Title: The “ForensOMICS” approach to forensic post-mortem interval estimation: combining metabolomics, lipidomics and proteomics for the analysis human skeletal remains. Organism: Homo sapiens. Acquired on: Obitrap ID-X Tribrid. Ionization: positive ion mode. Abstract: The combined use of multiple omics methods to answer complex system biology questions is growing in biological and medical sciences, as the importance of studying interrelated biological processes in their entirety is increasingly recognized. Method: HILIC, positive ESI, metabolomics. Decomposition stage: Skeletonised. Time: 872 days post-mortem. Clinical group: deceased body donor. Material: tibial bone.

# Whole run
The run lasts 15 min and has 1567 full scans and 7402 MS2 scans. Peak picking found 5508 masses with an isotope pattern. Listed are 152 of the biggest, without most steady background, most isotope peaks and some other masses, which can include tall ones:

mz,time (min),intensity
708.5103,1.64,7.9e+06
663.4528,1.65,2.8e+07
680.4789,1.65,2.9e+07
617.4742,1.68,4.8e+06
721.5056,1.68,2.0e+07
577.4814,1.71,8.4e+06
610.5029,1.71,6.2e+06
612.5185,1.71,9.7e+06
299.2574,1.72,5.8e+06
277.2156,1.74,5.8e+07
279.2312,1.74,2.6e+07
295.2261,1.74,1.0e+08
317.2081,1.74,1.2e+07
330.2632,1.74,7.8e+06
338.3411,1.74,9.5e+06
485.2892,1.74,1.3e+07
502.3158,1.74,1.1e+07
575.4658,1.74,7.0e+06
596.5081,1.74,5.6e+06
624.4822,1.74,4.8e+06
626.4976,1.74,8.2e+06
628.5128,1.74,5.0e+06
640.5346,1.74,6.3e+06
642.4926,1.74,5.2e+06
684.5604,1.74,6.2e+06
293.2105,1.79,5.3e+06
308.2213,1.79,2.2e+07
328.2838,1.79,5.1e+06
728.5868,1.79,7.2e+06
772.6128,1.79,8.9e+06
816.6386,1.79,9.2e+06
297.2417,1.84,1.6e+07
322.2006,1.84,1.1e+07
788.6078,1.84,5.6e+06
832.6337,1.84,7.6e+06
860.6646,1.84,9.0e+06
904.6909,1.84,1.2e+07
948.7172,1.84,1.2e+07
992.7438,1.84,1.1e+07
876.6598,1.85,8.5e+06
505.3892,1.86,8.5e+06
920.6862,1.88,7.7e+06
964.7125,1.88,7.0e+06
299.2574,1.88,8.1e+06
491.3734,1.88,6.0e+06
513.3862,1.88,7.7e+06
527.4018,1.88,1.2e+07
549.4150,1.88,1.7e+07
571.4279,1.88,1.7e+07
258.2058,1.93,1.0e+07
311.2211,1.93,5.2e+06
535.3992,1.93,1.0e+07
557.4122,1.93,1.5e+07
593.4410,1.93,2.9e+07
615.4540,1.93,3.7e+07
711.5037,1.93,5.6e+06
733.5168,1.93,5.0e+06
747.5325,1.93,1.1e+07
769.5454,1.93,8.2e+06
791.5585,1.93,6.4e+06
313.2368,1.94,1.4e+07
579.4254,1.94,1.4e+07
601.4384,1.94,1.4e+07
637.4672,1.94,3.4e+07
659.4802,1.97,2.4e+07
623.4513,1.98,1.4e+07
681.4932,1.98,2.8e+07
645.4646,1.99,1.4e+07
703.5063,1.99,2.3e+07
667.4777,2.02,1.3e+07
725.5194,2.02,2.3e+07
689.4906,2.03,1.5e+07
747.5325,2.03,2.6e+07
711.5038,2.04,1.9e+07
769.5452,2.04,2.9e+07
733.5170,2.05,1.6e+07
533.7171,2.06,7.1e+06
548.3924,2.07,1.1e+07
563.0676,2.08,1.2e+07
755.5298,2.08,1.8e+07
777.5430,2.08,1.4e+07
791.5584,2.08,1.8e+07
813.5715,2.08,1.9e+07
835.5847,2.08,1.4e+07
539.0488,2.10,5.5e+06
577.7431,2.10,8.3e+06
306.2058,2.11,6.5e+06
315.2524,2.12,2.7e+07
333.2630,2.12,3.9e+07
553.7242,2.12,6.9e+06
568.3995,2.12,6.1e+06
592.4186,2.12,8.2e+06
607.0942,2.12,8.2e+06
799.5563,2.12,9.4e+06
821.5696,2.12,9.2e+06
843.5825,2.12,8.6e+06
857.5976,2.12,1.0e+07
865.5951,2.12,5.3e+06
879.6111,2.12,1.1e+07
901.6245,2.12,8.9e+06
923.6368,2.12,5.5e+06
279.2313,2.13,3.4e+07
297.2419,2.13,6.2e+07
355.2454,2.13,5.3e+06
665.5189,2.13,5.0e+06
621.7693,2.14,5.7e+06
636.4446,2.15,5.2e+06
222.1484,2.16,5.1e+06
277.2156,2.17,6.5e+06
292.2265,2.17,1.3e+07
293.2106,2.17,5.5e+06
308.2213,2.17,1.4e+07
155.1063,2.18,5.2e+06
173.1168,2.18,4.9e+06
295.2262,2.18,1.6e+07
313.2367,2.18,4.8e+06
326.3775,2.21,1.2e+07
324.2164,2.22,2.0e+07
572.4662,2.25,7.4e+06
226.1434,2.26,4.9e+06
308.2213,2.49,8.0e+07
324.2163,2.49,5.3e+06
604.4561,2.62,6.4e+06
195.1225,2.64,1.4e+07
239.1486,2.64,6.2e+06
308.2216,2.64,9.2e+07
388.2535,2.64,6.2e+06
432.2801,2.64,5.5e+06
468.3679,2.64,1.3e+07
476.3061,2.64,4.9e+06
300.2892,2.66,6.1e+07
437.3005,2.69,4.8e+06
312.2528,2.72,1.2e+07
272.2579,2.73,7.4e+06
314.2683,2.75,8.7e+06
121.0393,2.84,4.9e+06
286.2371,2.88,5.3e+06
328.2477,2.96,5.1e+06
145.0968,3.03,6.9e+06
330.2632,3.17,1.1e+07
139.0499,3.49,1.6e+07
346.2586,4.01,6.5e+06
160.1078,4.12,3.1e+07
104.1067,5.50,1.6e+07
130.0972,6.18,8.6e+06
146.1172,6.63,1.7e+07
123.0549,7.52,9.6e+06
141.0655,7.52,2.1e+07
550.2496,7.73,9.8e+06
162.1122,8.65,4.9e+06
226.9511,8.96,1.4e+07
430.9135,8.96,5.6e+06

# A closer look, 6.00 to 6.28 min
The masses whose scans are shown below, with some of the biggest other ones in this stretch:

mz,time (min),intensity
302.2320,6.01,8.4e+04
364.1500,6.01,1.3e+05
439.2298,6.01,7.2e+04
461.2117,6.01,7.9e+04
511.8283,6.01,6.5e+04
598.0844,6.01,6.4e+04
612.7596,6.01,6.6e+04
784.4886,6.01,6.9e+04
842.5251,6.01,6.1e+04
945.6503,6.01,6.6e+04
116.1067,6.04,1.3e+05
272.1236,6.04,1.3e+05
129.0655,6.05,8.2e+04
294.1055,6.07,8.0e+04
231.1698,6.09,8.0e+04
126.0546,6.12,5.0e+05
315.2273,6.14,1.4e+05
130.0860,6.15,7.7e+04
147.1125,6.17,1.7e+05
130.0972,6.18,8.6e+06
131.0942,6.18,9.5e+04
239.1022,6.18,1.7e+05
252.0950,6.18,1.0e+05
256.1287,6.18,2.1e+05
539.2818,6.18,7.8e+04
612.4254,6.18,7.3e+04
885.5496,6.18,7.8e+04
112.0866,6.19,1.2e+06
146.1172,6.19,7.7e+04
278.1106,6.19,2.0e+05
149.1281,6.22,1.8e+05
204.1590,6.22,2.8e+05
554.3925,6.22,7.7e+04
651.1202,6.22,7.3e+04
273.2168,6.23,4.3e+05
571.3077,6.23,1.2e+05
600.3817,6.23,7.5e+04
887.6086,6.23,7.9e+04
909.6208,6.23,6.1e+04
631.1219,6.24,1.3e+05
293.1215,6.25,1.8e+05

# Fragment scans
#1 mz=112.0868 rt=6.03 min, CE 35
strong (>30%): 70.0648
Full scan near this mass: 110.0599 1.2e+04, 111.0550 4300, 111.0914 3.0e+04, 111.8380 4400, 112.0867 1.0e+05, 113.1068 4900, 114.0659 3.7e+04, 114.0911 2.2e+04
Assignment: The ion is C5H10N3+. Estimated probability 0.99.
Annotated peaks: 70.0648 C4H8N+ loss of CH2N2

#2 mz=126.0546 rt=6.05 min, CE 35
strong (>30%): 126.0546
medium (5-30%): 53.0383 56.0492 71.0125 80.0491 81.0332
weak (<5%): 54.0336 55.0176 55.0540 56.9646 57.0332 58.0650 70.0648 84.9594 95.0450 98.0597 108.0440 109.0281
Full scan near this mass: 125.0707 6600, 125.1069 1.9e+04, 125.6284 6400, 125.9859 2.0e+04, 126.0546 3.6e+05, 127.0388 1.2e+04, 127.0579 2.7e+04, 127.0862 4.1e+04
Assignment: The ion is C6H8NO2+. Estimated probability 1.00.
Annotated peaks: 126.0546 C6H8NO2+ (precursor) | 109.0281 C6H5O2+ loss of NH3 | 108.0440 C6H6NO+ loss of H2O | 98.0597 C5H8NO+ loss of CO | 81.0332 C5H5O+ loss of CH3NO | 80.0491 C5H6N+ loss of CH2O2 | 71.0125 C3H3O2+ loss of C3H5N | 70.0648 C4H8N+ loss of C2O2 | 57.0332 C3H5O+ loss of C3H3NO | 56.0492 C3H6N+ loss of C3H2O2 | 55.0540 C4H7+ loss of C2HNO2 | 55.0176 C3H3O+ loss of C3H5NO | 54.0336 C3H4N+ loss of C3H4O2 | 53.0383 C4H5+ loss of C2H3NO2

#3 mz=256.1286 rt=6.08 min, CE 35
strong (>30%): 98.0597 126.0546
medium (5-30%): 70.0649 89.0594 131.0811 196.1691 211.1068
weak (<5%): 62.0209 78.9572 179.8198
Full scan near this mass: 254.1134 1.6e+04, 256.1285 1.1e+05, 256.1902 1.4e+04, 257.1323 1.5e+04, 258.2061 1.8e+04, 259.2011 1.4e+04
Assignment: Likely formula C11H17N3O4 ([M+H]+, ion C11H18N3O4+). Estimated probability 0.98. Class: Carboxylic acids and derivatives.
Annotated peaks: 211.1068 C10H15N2O3+ loss of CH3NO | 131.0811 C5H11N2O2+ | 126.0546 C6H8NO2+ | 98.0597 C5H8NO+ | 89.0594 C4H9O2+ | 70.0649 C4H8N+
Chance of each structure for C11H17N3O4 [M+H]+: NC(=O)C1COCCN1C(=O)CN1CCCC1=O (in silico), p=0.05 | NC(=O)C1CC(O)CN1C(=O)C1CCCN1C=O (in silico), p=0.05 | other, p=0.90

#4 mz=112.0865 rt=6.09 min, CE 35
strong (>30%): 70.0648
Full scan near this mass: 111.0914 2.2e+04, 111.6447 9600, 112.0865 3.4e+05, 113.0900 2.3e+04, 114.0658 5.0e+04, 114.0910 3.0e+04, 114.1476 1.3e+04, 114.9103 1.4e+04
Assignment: Likely formula C5H9N3 ([M+H]+, ion C5H10N3+). Estimated probability 0.87.
Annotated peaks: 70.0648 C4H8N+ loss of CH2N2
Chance of each structure for C5H9N3 [M+H]+: 2,5-dihydropyrrole-1-carboximidamide, N=C(N)N1CC=CC1, p=0.30 | pyrrolidin-2-ylcyanamide, N#CNC1CCCN1, p=0.17 | other, p=0.53

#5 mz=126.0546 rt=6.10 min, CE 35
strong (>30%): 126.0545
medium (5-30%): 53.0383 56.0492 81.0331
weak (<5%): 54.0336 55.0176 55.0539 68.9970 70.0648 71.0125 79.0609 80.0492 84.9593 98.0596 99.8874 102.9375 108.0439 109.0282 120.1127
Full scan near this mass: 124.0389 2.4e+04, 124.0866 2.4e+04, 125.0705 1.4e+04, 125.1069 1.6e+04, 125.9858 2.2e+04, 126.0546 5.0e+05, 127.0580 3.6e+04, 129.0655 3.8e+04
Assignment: The ion is C6H8NO2+. Possibly formed in the source. Estimated probability 1.00.
Annotated peaks: 126.0545 C6H8NO2+ (precursor) | 109.0282 C6H5O2+ loss of NH3 | 108.0439 C6H6NO+ loss of H2O | 98.0596 C5H8NO+ loss of CO | 81.0331 C5H5O+ loss of CH3NO | 80.0492 C5H6N+ loss of CH2O2 | 71.0125 C3H3O2+ loss of C3H5N | 70.0648 C4H8N+ loss of C2O2 | 68.9970 C3HO2+ loss of C3H7N | 56.0492 C3H6N+ loss of C3H2O2 | 55.0539 C4H7+ loss of C2HNO2 | 55.0176 C3H3O+ loss of C3H5NO | 54.0336 C3H4N+ loss of C3H4O2 | 53.0383 C4H5+ loss of C2H3NO2

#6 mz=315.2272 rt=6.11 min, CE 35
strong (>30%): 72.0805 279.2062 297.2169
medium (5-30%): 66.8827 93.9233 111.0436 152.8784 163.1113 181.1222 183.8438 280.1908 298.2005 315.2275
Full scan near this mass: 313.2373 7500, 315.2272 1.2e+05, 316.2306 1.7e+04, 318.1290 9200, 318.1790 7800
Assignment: Likely formula C16H30N2O4 ([M+H]+, ion C16H31N2O4+). Estimated probability 0.87.
Annotated peaks: 315.2275 C16H31N2O4+ (precursor) | 298.2005 C16H28NO4+ loss of NH3 | 297.2169 C16H29N2O3+ loss of H2O | 279.2062 C16H27N2O2+ loss of 2 H2O | 181.1222 C11H17O2+ | 163.1113 C11H15O+ | 111.0436 C6H7O2+ | 72.0805 C4H10N+
Chance of each structure for C16H30N2O4 [M+H]+: NCCCCNC(=O)CCC(=O)CCCCCCCC(=O)O (in silico), p=0.12 | other, p=0.88

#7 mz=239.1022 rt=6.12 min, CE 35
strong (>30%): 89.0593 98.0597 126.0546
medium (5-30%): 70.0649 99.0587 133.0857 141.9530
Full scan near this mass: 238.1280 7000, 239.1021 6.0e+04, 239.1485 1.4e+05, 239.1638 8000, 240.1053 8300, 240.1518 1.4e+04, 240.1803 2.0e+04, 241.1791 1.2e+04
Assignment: Appears at about the same time as scan 3, and together they fit one molecule, C11H17N3O4, as [M+H]+ there and [M+H-NH3]+ here. The ion is then C11H15N2O4+.
Annotated peaks: 126.0546 C6H8NO2+ | 98.0597 C5H8NO+ | 89.0593 C4H9O2+ | 70.0649 C4H8N+
Chance of each structure for C11H14N2O4 [M+H]+: 2-[[2-(2-oxopyrrolidin-1-yl)acetyl]amino]pent-4-ynoic acid, C#CCC(NC(=O)CN1CCCC1=O)C(=O)O, p=0.37 | C#CCN(CC(=O)O)C(=O)CN1CCCC1=O, p=0.13 | Dietziamide C, CC1NC(=O)C(CC2=C(O)C(C)NC2=O)=C1O, p=0.03 | other, p=0.47

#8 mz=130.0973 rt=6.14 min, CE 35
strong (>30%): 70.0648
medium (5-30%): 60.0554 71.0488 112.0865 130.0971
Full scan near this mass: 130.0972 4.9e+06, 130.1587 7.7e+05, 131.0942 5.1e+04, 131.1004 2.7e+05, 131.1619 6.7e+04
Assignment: Likely formula C5H11N3O ([M+H]+, ion C5H12N3O+). Estimated probability 0.88.
Annotated peaks: 130.0971 C5H12N3O+ (precursor) | 112.0865 C5H10N3+ loss of H2O | 71.0488 C4H7O+ loss of CH5N3 | 70.0648 C4H8N+ loss of CH4N2O
Chance of each structure for C5H11N3O [M+H]+: 4-guanidinobutanal, N=C(N)NCCCC=O, p=0.30 | 2-hydroxypyrrolidine-1-carboximidamide, N=C(N)N1CCCC1O, p=0.15 | other, p=0.55

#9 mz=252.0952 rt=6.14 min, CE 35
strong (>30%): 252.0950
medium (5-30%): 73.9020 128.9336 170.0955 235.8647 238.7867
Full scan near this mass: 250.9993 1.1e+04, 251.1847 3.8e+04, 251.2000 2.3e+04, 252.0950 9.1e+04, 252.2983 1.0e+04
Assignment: The ion is C9H15N3NaO4+. This ion alone may not settle the call.

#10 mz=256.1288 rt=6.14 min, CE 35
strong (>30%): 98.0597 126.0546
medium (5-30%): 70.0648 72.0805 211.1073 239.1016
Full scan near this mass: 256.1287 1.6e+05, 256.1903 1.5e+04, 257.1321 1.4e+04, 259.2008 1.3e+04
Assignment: Likely formula C11H17N3O4 ([M+H]+, ion C11H18N3O4+). Estimated probability 0.99. Class: Carboxylic acids and derivatives.
Annotated peaks: 239.1016 C11H15N2O4+ loss of NH3 | 211.1073 C10H15N2O3+ loss of CH3NO | 126.0546 C6H8NO2+ | 98.0597 C5H8NO+ | 72.0805 C4H10N+ | 70.0648 C4H8N+
Chance of each structure for C11H17N3O4 [M+H]+: NC(=O)C1COCCN1C(=O)CN1CCCC1=O (in silico), p=0.05 | NC(=O)C1CC(O)CN1C(=O)C1CCCN1C=O (in silico), p=0.05 | other, p=0.90

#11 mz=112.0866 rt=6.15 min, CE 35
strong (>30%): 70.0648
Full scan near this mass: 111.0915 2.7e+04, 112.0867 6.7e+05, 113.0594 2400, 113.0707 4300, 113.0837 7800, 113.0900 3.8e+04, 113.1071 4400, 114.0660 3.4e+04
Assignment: Appears at about the same time as scan 8, and the two masses fit one molecule, C5H11N3O, as [M+H]+ there and [M+H-H2O]+ here. So this ion is probably C5H10N3+.
Annotated peaks: 70.0648 C4H8N+ loss of CH2N2
Chance of each structure for C5H9N3 [M+H]+: 2,5-dihydropyrrole-1-carboximidamide, N=C(N)N1CC=CC1, p=0.30 | pyrrolidin-2-ylcyanamide, N#CNC1CCCN1, p=0.17 | other, p=0.53

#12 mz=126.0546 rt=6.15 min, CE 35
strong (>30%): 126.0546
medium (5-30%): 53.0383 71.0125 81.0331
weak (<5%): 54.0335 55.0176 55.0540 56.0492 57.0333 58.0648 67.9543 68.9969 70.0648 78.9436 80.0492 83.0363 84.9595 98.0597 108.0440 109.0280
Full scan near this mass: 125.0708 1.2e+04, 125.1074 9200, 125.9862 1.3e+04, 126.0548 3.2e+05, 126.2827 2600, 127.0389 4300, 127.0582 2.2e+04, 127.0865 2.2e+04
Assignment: The ion is C6H8NO2+. Possibly formed in the source. Estimated probability 1.00.
Annotated peaks: 126.0546 C6H8NO2+ (precursor) | 109.0280 C6H5O2+ loss of NH3 | 108.0440 C6H6NO+ loss of H2O | 98.0597 C5H8NO+ loss of CO | 81.0331 C5H5O+ loss of CH3NO | 80.0492 C5H6N+ loss of CH2O2 | 71.0125 C3H3O2+ loss of C3H5N | 70.0648 C4H8N+ loss of C2O2 | 68.9969 C3HO2+ loss of C3H7N | 57.0333 C3H5O+ loss of C3H3NO | 56.0492 C3H6N+ loss of C3H2O2 | 55.0540 C4H7+ loss of C2HNO2 | 55.0176 C3H3O+ loss of C3H5NO | 54.0335 C3H4N+ loss of C3H4O2 | 53.0383 C4H5+ loss of C2H3NO2

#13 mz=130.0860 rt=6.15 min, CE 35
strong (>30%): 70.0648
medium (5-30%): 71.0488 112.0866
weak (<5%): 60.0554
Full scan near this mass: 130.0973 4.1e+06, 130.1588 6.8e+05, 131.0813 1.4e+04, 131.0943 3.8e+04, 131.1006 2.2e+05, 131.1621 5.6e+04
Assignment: The ion is C6H12NO2+. Estimated probability 0.99. Class: Carboxylic acids and derivatives.
Annotated peaks: 71.0488 C4H7O+ loss of C2H5NO | 70.0648 C4H8N+ loss of C2H4O2

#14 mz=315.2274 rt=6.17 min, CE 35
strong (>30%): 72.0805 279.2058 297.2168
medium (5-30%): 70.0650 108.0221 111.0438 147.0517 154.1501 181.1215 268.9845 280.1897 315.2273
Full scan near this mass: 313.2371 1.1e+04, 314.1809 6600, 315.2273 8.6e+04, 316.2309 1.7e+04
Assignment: Likely formula C16H30N2O4 ([M+H]+, ion C16H31N2O4+). Estimated probability 0.88.
Annotated peaks: 315.2273 C16H31N2O4+ (precursor) | 297.2168 C16H29N2O3+ loss of H2O | 280.1897 C16H26NO3+ loss of H2O + NH3 | 279.2058 C16H27N2O2+ loss of 2 H2O | 181.1215 C11H17O2+ | 111.0438 C6H7O2+ | 72.0805 C4H10N+ | 70.0650 C4H8N+
Chance of each structure for C16H30N2O4 [M+H]+: NCCCCNC(=O)CCC(=O)CCCCCCCC(=O)O (in silico), p=0.12 | other, p=0.88

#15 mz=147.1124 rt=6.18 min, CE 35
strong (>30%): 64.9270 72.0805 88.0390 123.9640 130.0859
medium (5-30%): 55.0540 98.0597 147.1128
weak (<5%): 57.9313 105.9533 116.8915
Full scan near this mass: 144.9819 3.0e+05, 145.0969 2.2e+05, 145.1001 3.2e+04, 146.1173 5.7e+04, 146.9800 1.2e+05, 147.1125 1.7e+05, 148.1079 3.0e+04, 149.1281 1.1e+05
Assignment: The ion is C6H15N2O2+. Some main peaks are unassigned, so the spectrum may be mixed.

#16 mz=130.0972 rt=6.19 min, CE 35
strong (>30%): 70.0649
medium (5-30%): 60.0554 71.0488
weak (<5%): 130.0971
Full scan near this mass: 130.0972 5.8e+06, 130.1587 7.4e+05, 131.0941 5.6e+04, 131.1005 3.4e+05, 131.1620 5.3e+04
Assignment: Likely formula C5H11N3O ([M+H]+, ion C5H12N3O+). Estimated probability 0.88.
Annotated peaks: 130.0971 C5H12N3O+ (precursor) | 71.0488 C4H7O+ loss of CH5N3 | 70.0649 C4H8N+ loss of CH4N2O
Chance of each structure for C5H11N3O [M+H]+: 4-guanidinobutanal, N=C(N)NCCCC=O, p=0.30 | 2-hydroxypyrrolidine-1-carboximidamide, N=C(N)N1CCCC1O, p=0.15 | other, p=0.55

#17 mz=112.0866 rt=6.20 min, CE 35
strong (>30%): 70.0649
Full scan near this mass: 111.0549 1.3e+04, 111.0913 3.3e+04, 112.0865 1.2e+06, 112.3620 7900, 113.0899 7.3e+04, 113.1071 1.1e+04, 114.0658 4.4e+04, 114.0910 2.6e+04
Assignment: Elutes with scan 8, and together they fit one molecule, C5H11N3O, as [M+H]+ there and [M+H-H2O]+ here. That would make the ion C5H10N3+.
Annotated peaks: 70.0649 C4H8N+ loss of CH2N2
Chance of each structure for C5H9N3 [M+H]+: 2,5-dihydropyrrole-1-carboximidamide, N=C(N)N1CC=CC1, p=0.30 | pyrrolidin-2-ylcyanamide, N#CNC1CCCN1, p=0.17 | other, p=0.53

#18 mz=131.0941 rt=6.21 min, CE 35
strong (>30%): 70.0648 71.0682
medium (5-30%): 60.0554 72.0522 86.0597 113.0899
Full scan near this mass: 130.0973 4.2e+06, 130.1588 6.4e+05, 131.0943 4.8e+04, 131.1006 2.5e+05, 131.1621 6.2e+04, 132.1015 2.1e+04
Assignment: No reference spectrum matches. No formula scored well. The spectrum may be mixed.

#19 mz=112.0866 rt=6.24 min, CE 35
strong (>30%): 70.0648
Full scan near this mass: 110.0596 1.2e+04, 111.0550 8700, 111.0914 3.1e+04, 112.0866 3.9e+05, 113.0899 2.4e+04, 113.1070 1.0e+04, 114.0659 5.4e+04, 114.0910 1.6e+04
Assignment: Comes out with scan 8, and the two masses fit one molecule, C5H11N3O, as [M+H]+ there and [M+H-H2O]+ here. That would make the ion C5H10N3+.
Annotated peaks: 70.0648 C4H8N+ loss of CH2N2
Chance of each structure for C5H9N3 [M+H]+: 2,5-dihydropyrrole-1-carboximidamide, N=C(N)N1CC=CC1, p=0.30 | pyrrolidin-2-ylcyanamide, N#CNC1CCCN1, p=0.17 | other, p=0.53

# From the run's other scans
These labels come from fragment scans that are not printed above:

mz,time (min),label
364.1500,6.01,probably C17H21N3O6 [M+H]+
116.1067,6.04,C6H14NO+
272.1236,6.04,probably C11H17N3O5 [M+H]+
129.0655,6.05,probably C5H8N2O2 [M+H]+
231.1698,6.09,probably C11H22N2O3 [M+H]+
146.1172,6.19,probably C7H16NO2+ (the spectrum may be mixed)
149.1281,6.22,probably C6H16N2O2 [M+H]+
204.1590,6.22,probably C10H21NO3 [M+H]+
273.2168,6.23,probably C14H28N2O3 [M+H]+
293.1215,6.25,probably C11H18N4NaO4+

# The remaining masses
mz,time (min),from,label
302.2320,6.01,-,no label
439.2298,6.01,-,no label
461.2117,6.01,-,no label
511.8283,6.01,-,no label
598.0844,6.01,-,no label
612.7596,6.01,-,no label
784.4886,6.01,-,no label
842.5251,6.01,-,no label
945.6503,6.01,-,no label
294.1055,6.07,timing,probably [M+Na]+ of the molecule that gives 272.1236 (C11H17N3O5)
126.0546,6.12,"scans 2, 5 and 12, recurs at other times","C6H8NO2+ (perhaps background, or a peak's tail)"
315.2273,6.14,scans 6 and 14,probably C16H30N2O4 [M+H]+
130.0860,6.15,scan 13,C6H12NO2+
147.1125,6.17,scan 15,probably C6H15N2O2+ (the spectrum may be mixed)
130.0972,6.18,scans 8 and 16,probably C5H11N3O [M+H]+
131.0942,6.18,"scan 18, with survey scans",probably an isotope peak of 130.0972
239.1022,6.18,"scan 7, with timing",probably [M+H-NH3]+ of the molecule that gives 256.1287 (C11H17N3O4)
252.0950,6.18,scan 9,probably C9H15N3NaO4+
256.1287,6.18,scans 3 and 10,probably C11H17N3O4 [M+H]+
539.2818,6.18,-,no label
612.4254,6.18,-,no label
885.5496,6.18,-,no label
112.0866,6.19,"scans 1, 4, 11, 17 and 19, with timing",probably [M+H-H2O]+ of the molecule that gives 130.0972 (C5H11N3O)
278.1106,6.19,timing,probably [M+Na]+ of the molecule that gives 256.1287 (C11H17N3O4)
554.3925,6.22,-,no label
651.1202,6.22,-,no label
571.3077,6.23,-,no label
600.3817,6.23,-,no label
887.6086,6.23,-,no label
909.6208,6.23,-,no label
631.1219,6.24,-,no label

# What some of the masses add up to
- At 6.04 min, 2 masses probably come from one molecule, C11H17N3O5: 272.1236 [M+H]+ and 294.1055 [M+Na]+.
- At 6.18 min, 2 masses probably come from one molecule, C5H11N3O: 130.0972 [M+H]+ and 112.0866 [M+H-H2O]+.
- At 6.18 min, 3 masses probably come from one molecule, C11H17N3O4: 256.1287 [M+H]+, 278.1106 [M+Na]+ and 239.1022 [M+H-NH3]+.